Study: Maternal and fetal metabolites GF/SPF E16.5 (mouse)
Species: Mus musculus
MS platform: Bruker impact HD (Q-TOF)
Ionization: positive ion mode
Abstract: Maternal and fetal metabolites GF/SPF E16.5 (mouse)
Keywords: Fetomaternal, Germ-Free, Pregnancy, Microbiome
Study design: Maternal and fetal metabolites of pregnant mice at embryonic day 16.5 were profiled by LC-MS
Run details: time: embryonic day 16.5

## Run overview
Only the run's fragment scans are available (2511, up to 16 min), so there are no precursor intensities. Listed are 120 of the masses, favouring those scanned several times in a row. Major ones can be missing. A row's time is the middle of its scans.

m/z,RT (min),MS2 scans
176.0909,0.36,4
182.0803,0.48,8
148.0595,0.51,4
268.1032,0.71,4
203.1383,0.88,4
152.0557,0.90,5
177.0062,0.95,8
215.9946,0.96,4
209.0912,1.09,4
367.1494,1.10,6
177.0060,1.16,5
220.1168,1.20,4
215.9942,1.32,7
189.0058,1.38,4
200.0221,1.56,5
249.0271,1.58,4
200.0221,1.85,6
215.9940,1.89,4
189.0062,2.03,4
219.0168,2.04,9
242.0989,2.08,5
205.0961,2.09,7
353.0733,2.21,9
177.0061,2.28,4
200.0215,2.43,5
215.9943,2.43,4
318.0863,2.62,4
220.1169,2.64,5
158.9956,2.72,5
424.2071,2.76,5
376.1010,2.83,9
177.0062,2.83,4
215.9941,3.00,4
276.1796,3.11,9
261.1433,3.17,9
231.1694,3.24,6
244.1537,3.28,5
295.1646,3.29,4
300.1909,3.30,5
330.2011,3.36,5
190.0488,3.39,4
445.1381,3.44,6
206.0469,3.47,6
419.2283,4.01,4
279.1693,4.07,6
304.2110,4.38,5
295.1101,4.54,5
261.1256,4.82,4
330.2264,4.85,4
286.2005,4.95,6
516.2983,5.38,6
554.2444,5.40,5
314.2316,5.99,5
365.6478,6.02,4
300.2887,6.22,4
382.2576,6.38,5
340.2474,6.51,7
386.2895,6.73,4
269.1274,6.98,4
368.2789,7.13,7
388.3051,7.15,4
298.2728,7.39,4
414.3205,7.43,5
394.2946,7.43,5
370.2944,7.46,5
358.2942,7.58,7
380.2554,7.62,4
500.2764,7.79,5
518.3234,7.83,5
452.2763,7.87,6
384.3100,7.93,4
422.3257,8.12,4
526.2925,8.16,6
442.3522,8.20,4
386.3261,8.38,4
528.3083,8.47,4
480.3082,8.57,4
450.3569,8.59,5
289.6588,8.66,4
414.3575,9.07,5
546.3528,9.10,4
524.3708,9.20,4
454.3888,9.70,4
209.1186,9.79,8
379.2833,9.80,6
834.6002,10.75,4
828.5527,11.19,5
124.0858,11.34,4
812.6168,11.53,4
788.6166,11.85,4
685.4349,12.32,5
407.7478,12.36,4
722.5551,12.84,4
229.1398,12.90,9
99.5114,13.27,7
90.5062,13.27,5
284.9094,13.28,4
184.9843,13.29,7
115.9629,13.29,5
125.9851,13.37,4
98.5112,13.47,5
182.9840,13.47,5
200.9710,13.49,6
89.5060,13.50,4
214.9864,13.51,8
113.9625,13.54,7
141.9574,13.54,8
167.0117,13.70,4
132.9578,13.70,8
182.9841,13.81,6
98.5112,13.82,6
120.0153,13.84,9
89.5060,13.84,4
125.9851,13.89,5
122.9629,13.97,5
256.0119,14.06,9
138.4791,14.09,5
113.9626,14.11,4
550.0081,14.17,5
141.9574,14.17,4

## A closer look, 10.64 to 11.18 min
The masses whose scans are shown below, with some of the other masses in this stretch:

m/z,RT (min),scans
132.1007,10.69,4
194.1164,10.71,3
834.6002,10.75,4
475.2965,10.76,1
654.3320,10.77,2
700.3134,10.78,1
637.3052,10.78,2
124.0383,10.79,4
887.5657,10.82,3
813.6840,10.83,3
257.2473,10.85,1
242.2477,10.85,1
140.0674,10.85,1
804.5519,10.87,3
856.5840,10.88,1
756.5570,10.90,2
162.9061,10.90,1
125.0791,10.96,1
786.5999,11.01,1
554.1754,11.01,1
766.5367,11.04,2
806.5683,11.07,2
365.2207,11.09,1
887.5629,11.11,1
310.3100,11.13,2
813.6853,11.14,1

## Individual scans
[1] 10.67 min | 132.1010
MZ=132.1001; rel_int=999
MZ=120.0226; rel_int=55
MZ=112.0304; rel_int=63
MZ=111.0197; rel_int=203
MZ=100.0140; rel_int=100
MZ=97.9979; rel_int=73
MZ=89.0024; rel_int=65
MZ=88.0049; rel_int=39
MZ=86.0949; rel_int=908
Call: [M+H]+ of C6H13NO2; a weak lead is Leucine, CC(C)CC(N)C(=O)O or something close to it. A better scan would help confirm this.
Assigned peaks:
  132.1001 = precursor
  86.0949 = C5H12N+ (loss of CH2O2)

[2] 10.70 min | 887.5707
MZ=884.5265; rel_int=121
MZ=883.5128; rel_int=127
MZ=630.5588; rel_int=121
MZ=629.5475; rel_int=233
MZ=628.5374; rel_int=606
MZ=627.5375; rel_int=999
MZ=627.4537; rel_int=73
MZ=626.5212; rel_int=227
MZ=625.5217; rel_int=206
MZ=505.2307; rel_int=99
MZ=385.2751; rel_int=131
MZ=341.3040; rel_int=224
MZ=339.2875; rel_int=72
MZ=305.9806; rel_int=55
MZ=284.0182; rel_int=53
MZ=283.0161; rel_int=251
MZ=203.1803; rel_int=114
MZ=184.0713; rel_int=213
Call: Best ion formula, uncertain: C47H84O13P+. A better scan would help confirm this.
Assigned peaks:
  629.5475 = C41H73O4+
  627.5375 = C38H76O4P+
  341.3040 = C21H41O3+
  339.2875 = C21H39O3+
  283.0161 = C15H8O4P+

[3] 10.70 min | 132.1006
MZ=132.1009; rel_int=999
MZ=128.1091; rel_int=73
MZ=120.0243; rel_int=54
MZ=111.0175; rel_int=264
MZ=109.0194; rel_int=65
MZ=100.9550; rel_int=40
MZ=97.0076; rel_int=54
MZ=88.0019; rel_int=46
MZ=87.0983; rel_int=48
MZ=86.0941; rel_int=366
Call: Best ion formula, uncertain: C6H14NO2+.

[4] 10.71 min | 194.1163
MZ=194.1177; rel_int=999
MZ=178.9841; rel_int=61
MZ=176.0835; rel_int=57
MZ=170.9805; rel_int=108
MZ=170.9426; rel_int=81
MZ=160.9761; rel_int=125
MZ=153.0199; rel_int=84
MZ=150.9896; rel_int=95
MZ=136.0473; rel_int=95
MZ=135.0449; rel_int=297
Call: Best ion formula, uncertain: C11H16NO2+. A better scan would help confirm this.

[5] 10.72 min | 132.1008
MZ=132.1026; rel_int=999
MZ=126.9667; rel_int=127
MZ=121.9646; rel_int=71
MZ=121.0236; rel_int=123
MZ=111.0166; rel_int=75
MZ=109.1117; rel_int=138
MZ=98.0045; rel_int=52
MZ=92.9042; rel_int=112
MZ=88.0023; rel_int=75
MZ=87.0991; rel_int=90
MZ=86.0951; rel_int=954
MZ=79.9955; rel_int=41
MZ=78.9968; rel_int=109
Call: Losses from the precursor: CH2O2 to 86.0951. Fragments with one fitting formula: 86.0951 C5H12N+. Commonly read as 86.0951 (leucine or isoleucine immonium), though other structures fit. Tentative formulas, best first: C6H14NO2+, score 0.10. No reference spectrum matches.

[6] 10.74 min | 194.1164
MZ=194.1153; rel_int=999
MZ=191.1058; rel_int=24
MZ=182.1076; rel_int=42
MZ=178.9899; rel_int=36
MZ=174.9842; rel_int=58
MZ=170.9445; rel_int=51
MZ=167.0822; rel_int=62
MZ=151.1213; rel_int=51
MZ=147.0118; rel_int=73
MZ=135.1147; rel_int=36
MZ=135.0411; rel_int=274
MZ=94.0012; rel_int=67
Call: Best ion formula, uncertain: C11H16NO2+. A better scan would help confirm this.

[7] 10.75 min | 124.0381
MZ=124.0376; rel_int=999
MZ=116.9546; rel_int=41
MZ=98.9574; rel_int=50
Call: The ion is C6H6NO2+. A better scan would help confirm this.

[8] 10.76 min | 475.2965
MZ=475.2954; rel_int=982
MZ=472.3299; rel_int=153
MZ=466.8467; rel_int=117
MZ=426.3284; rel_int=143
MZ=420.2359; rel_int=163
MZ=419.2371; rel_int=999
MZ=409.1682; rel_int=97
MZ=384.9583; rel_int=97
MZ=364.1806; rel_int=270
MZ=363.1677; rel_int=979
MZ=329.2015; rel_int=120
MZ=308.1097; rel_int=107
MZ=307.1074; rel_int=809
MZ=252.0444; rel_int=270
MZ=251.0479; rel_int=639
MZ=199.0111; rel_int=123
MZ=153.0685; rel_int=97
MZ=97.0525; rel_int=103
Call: Best ion formula, uncertain: C28H44O4P+. A better scan would help confirm this.

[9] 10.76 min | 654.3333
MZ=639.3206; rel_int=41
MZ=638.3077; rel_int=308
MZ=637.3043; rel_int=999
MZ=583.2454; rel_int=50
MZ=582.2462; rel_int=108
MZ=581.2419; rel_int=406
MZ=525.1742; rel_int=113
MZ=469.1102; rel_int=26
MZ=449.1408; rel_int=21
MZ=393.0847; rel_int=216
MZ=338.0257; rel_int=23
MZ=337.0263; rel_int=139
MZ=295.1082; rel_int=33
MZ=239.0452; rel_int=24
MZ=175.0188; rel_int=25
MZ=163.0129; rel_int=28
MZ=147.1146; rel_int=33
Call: Losses from the precursor: NH3 to 637.3043. Tentative formulas, best first: C35H48N3O9+, score 0.14. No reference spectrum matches.

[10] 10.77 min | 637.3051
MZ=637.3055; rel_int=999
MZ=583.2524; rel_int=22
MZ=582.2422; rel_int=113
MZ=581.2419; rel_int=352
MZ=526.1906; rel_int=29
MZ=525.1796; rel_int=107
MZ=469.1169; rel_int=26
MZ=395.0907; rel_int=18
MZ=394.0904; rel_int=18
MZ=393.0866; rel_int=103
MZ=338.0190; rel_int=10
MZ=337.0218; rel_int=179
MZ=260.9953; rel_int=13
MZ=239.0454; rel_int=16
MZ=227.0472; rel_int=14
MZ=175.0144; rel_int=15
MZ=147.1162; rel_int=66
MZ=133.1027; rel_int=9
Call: Losses from the precursor: C4H8 to 581.2419. Fragments with one fitting formula: 147.1162 C11H15+. No confident formula. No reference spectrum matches.

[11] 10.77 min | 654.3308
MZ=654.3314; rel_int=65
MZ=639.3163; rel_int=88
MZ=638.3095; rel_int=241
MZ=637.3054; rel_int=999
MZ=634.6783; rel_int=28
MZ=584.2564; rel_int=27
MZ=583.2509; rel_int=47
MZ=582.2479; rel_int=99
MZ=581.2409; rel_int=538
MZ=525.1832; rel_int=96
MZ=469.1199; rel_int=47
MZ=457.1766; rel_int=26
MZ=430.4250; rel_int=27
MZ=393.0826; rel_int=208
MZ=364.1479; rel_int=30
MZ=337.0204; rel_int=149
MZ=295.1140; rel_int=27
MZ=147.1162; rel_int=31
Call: Best ion formula, uncertain: C33H54NO8P2+. This spectrum alone may not be enough to confirm it.
Assigned peaks:
  654.3314 = precursor
  637.3054 = C33H51O8P2+ (loss of NH3)
  581.2409 = C29H43O8P2+ (loss of C4H11N)
  393.0826 = C15H23O8P2+
Ranked candidates for C33H50O8P2 [M+NH4]+:
  CC(C)(C)c1ccc(OP2(=O)OCC3(CO2)COP(=O)(Oc2ccc(C(C)(C)C)cc2C(C)(C)C)OC3)c(C(C)(C)C)c1: 30%
  not listed: 70%

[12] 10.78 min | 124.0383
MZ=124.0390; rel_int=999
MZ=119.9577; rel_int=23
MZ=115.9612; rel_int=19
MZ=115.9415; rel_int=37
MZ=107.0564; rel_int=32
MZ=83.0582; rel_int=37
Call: Best ion formula, uncertain: C6H6NO2+. A better scan would help confirm this.

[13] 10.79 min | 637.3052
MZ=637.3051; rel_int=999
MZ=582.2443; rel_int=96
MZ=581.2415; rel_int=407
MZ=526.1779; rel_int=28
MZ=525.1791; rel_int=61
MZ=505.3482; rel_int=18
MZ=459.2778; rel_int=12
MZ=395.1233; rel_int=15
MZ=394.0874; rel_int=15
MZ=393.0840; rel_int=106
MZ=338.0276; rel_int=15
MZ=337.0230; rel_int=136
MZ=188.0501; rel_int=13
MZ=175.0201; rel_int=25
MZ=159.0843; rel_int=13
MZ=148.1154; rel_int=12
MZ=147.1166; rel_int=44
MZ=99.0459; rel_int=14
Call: Losses from the precursor: C4H8 to 581.2415. Fragments with one fitting formula: 147.1166 C11H15+. No confident formula. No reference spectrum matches.

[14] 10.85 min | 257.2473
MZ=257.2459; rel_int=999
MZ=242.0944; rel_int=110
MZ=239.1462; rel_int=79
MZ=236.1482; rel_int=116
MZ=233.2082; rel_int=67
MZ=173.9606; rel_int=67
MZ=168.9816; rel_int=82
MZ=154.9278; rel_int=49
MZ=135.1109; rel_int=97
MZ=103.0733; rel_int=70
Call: Best ion formula, uncertain: C16H33O2+.

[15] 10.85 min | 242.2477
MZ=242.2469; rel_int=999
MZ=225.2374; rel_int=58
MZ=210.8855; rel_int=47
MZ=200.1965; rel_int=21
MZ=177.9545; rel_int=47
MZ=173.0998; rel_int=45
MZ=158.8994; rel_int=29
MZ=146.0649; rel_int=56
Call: Best ion formula, uncertain: C15H32NO+. A better scan would help confirm this.

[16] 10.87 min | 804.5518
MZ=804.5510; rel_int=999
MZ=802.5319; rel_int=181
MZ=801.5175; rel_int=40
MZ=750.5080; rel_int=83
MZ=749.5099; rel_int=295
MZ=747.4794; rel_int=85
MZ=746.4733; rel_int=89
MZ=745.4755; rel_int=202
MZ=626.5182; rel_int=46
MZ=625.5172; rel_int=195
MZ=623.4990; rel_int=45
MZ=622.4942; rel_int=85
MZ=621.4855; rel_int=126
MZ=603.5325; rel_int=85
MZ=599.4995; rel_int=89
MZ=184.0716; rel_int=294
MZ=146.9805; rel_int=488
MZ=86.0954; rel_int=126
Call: Best ion formula, uncertain: C46H79NO8P+. A better scan would help confirm this.
Assigned peaks:
  804.5510 = precursor
  750.5080 = C42H73NO8P+ (loss of C4H6)
  749.5099 = C43H74O8P+ (loss of C3H5N)
  746.4733 = C42H69NO8P+ (loss of C4H10)
  745.4755 = C43H70O8P+ (loss of C3H9N)
  603.5325 = C39H71O4+
  599.4995 = C39H67O4+
  184.0716 = C5H15NO4P+
  86.0954 = C5H12N+

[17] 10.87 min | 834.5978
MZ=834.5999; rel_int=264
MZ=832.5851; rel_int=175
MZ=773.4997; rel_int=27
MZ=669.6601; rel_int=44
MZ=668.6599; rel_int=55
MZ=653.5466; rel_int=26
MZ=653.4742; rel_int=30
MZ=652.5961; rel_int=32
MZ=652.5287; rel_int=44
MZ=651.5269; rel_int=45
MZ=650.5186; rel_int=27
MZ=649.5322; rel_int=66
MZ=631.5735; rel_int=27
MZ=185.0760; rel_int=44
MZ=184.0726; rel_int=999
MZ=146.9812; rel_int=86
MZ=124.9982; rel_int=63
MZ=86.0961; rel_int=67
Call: Likely formula C48H84NO8P ([M+H]+, ion C48H85NO8P+). Class: Glycerophospholipids.
Assigned peaks:
  834.5999 = precursor
  184.0726 = C5H15NO4P+
  124.9982 = C2H6O4P+
  86.0961 = C5H12N+

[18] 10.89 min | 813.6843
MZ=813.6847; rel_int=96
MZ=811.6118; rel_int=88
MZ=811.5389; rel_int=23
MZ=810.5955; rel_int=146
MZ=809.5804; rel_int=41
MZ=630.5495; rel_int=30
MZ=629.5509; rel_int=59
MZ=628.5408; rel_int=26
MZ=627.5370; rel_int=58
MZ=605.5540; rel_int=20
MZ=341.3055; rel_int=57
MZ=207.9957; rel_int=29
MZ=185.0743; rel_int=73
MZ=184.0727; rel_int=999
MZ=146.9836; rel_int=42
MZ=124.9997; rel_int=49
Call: Likely formula C47H93N2O6P ([M+H]+, ion C47H94N2O6P+). Class: Sphingolipids.
Assigned peaks:
  813.6847 = precursor
  184.0727 = C5H15NO4P+
  146.9836 = C4H4O4P+
  124.9997 = C2H6O4P+

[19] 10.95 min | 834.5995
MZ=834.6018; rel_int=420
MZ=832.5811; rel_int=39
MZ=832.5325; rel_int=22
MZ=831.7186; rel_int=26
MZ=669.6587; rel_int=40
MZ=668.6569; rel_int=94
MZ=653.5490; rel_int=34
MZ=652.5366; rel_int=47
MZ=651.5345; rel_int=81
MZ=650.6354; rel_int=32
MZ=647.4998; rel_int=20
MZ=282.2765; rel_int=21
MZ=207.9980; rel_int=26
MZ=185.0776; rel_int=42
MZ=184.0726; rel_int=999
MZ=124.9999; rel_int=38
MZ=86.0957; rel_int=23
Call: phosphatidylcholine; PC 40:6; C48H84NO8P; [M+H]+. Only the total of carbons and double bonds is known.
Assigned peaks:
  834.6018 = precursor
  651.5345 = C43H71O4+
  184.0726 = C5H15NO4P+

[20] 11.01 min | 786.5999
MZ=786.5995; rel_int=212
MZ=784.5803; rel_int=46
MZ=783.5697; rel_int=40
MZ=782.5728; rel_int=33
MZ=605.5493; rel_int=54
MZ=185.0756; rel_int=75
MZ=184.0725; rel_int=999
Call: Lipid: PC 36:2 (C44H84NO8P, [M+H]+).
Assigned peaks:
  786.5995 = precursor
  605.5493 = C39H73O4+
  184.0725 = C5H15NO4P+

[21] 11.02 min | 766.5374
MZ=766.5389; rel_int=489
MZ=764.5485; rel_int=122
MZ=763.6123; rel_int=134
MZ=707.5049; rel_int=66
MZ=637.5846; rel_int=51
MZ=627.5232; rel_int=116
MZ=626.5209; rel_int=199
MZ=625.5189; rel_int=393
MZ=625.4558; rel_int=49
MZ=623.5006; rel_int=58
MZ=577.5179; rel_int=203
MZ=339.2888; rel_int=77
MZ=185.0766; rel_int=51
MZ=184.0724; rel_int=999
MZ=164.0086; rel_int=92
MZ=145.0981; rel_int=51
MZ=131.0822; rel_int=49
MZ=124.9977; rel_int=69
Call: Best ion formula, uncertain: C43H77NO8P+. A better scan would help confirm this.
Assigned peaks:
  766.5389 = precursor
  626.5209 = C37H73NO4P+
  625.5189 = C41H69O4+
  625.4558 = C36H66O6P+
  577.5179 = C37H69O4+
  339.2888 = C21H39O3+
  184.0724 = C5H15NO4P+
  164.0086 = C4H7NO4P+
  124.9977 = C2H6O4P+

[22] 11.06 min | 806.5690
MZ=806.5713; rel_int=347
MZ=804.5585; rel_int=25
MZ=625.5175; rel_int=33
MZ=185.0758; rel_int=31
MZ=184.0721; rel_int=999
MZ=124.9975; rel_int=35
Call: PC 38:6, C46H80NO8P, [M+H]+; phosphatidylcholine by its class-specific fragments.
Assigned peaks:
  806.5713 = precursor
  184.0721 = C5H15NO4P+

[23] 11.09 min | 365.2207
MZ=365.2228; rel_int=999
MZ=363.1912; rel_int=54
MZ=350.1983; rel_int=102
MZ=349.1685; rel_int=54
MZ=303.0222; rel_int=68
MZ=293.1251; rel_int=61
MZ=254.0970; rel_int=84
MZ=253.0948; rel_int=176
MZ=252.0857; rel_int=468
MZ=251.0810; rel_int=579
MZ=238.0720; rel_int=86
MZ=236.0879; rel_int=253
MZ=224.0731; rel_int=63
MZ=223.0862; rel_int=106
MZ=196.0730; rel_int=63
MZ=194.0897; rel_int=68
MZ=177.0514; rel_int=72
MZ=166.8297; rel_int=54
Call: Best ion formula, uncertain: C23H29N2O2+.
Assigned peaks:
  365.2228 = precursor
  293.1251 = C18H17N2O2+ (loss of C5H12)
  253.0948 = C15H13N2O2+
  251.0810 = C15H11N2O2+
  223.0862 = C14H11N2O+
  196.0730 = C13H10NO+
Ranked candidates for C23H28N2O2 [M+H]+:
  1-(methylamino)-4-(octylamino)anthracene-9,10-dione, CCCCCCCCNc1ccc(NC)c2c1C(=O)c1ccccc1C2=O: 9%
  1-(butylamino)-4-(3-methylbutylamino)anthracene-9,10-dione, CCCCNc1ccc(NCCC(C)C)c2c1C(=O)c1ccccc1C2=O: 9%
  CCCCCNc1ccc(NCCCC)c2c1C(=O)c1ccccc1C2=O (in silico): 3%
  not listed: 79%

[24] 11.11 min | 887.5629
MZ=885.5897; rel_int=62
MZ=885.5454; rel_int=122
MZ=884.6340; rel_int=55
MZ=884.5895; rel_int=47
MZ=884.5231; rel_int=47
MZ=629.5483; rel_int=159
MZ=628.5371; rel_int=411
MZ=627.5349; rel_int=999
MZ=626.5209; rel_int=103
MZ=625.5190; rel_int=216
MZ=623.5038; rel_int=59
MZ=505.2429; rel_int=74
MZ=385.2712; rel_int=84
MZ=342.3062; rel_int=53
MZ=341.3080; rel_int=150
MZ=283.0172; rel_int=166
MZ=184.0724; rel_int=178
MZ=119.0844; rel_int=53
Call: Likely formula C47H83O13P ([M+H]+, ion C47H84O13P+).
Assigned peaks:
  629.5483 = C41H73O4+
  627.5349 = C41H71O4+
  625.5190 = C41H69O4+
  283.0172 = C8H12O9P+
  119.0844 = C9H11+

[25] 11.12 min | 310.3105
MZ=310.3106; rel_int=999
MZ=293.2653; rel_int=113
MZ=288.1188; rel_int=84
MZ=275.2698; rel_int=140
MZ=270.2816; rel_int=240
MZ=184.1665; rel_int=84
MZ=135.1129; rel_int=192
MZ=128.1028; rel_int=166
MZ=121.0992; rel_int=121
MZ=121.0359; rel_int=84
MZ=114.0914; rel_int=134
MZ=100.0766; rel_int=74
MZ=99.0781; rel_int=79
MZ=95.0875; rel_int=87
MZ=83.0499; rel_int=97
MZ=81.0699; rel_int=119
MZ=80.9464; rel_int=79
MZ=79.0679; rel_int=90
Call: Best ion formula, uncertain: C20H40NO+. This spectrum alone may not be enough to confirm it.

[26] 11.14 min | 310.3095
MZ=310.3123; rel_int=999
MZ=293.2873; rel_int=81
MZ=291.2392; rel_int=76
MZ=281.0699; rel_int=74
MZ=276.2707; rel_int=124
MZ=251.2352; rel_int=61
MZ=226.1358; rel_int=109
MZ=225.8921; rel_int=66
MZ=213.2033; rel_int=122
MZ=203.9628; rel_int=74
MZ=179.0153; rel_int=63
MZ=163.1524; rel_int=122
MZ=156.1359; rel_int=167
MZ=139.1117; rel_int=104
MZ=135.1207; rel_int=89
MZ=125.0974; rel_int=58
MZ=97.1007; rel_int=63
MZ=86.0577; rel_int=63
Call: Losses from the precursor: C3H9N to 251.2352. Fragments with one fitting formula: 97.1007 C7H13+. No confident formula. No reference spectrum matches.

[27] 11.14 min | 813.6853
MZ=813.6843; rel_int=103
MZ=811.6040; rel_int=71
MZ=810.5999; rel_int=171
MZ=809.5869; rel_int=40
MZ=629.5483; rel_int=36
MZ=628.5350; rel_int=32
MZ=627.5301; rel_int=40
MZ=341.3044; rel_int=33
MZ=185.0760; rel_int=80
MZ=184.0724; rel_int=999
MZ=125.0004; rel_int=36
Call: sphingomyelin; SM 42:2;O2; C47H93N2O6P; [M+H]+.
Assigned peaks:
  813.6843 = precursor
  184.0724 = C5H15NO4P+

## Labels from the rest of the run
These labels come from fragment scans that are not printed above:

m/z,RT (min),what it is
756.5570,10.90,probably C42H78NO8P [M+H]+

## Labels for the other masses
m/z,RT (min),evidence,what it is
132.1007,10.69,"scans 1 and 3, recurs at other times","tentatively Leucine or an isomer, C6H13NO2 [M+H]+ (perhaps background, or a peak's tail)"
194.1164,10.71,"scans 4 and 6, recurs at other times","tentatively C11H16NO2+ (perhaps background, or a peak's tail)"
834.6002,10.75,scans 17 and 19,"PC 40:6, C48H84NO8P [M+H]+"
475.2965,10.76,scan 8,tentatively C28H44O4P+
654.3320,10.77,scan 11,tentatively C33H54NO8P2+
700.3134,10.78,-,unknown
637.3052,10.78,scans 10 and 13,unknown
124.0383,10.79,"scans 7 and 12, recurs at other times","probably C6H6NO2+ (perhaps background, or a peak's tail)"
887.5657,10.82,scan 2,tentatively C47H84O13P+
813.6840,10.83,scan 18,probably C47H93N2O6P [M+H]+
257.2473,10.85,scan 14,tentatively C16H33O2+
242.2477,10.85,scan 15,tentatively C15H32NO+
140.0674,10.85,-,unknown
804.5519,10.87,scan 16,tentatively C46H79NO8P+
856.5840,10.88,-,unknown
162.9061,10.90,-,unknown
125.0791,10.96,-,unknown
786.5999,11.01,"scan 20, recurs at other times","PC 36:2, C44H84NO8P [M+H]+ (perhaps background, or a peak's tail)"
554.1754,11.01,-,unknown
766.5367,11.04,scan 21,tentatively C43H77NO8P+
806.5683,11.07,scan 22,"PC 38:6, C46H80NO8P [M+H]+"
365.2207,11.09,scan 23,tentatively C23H29N2O2+
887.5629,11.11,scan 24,probably C47H83O13P [M+H]+
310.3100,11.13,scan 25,tentatively C20H40NO+
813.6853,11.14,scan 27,"SM 42:2;O2, C47H93N2O6P [M+H]+"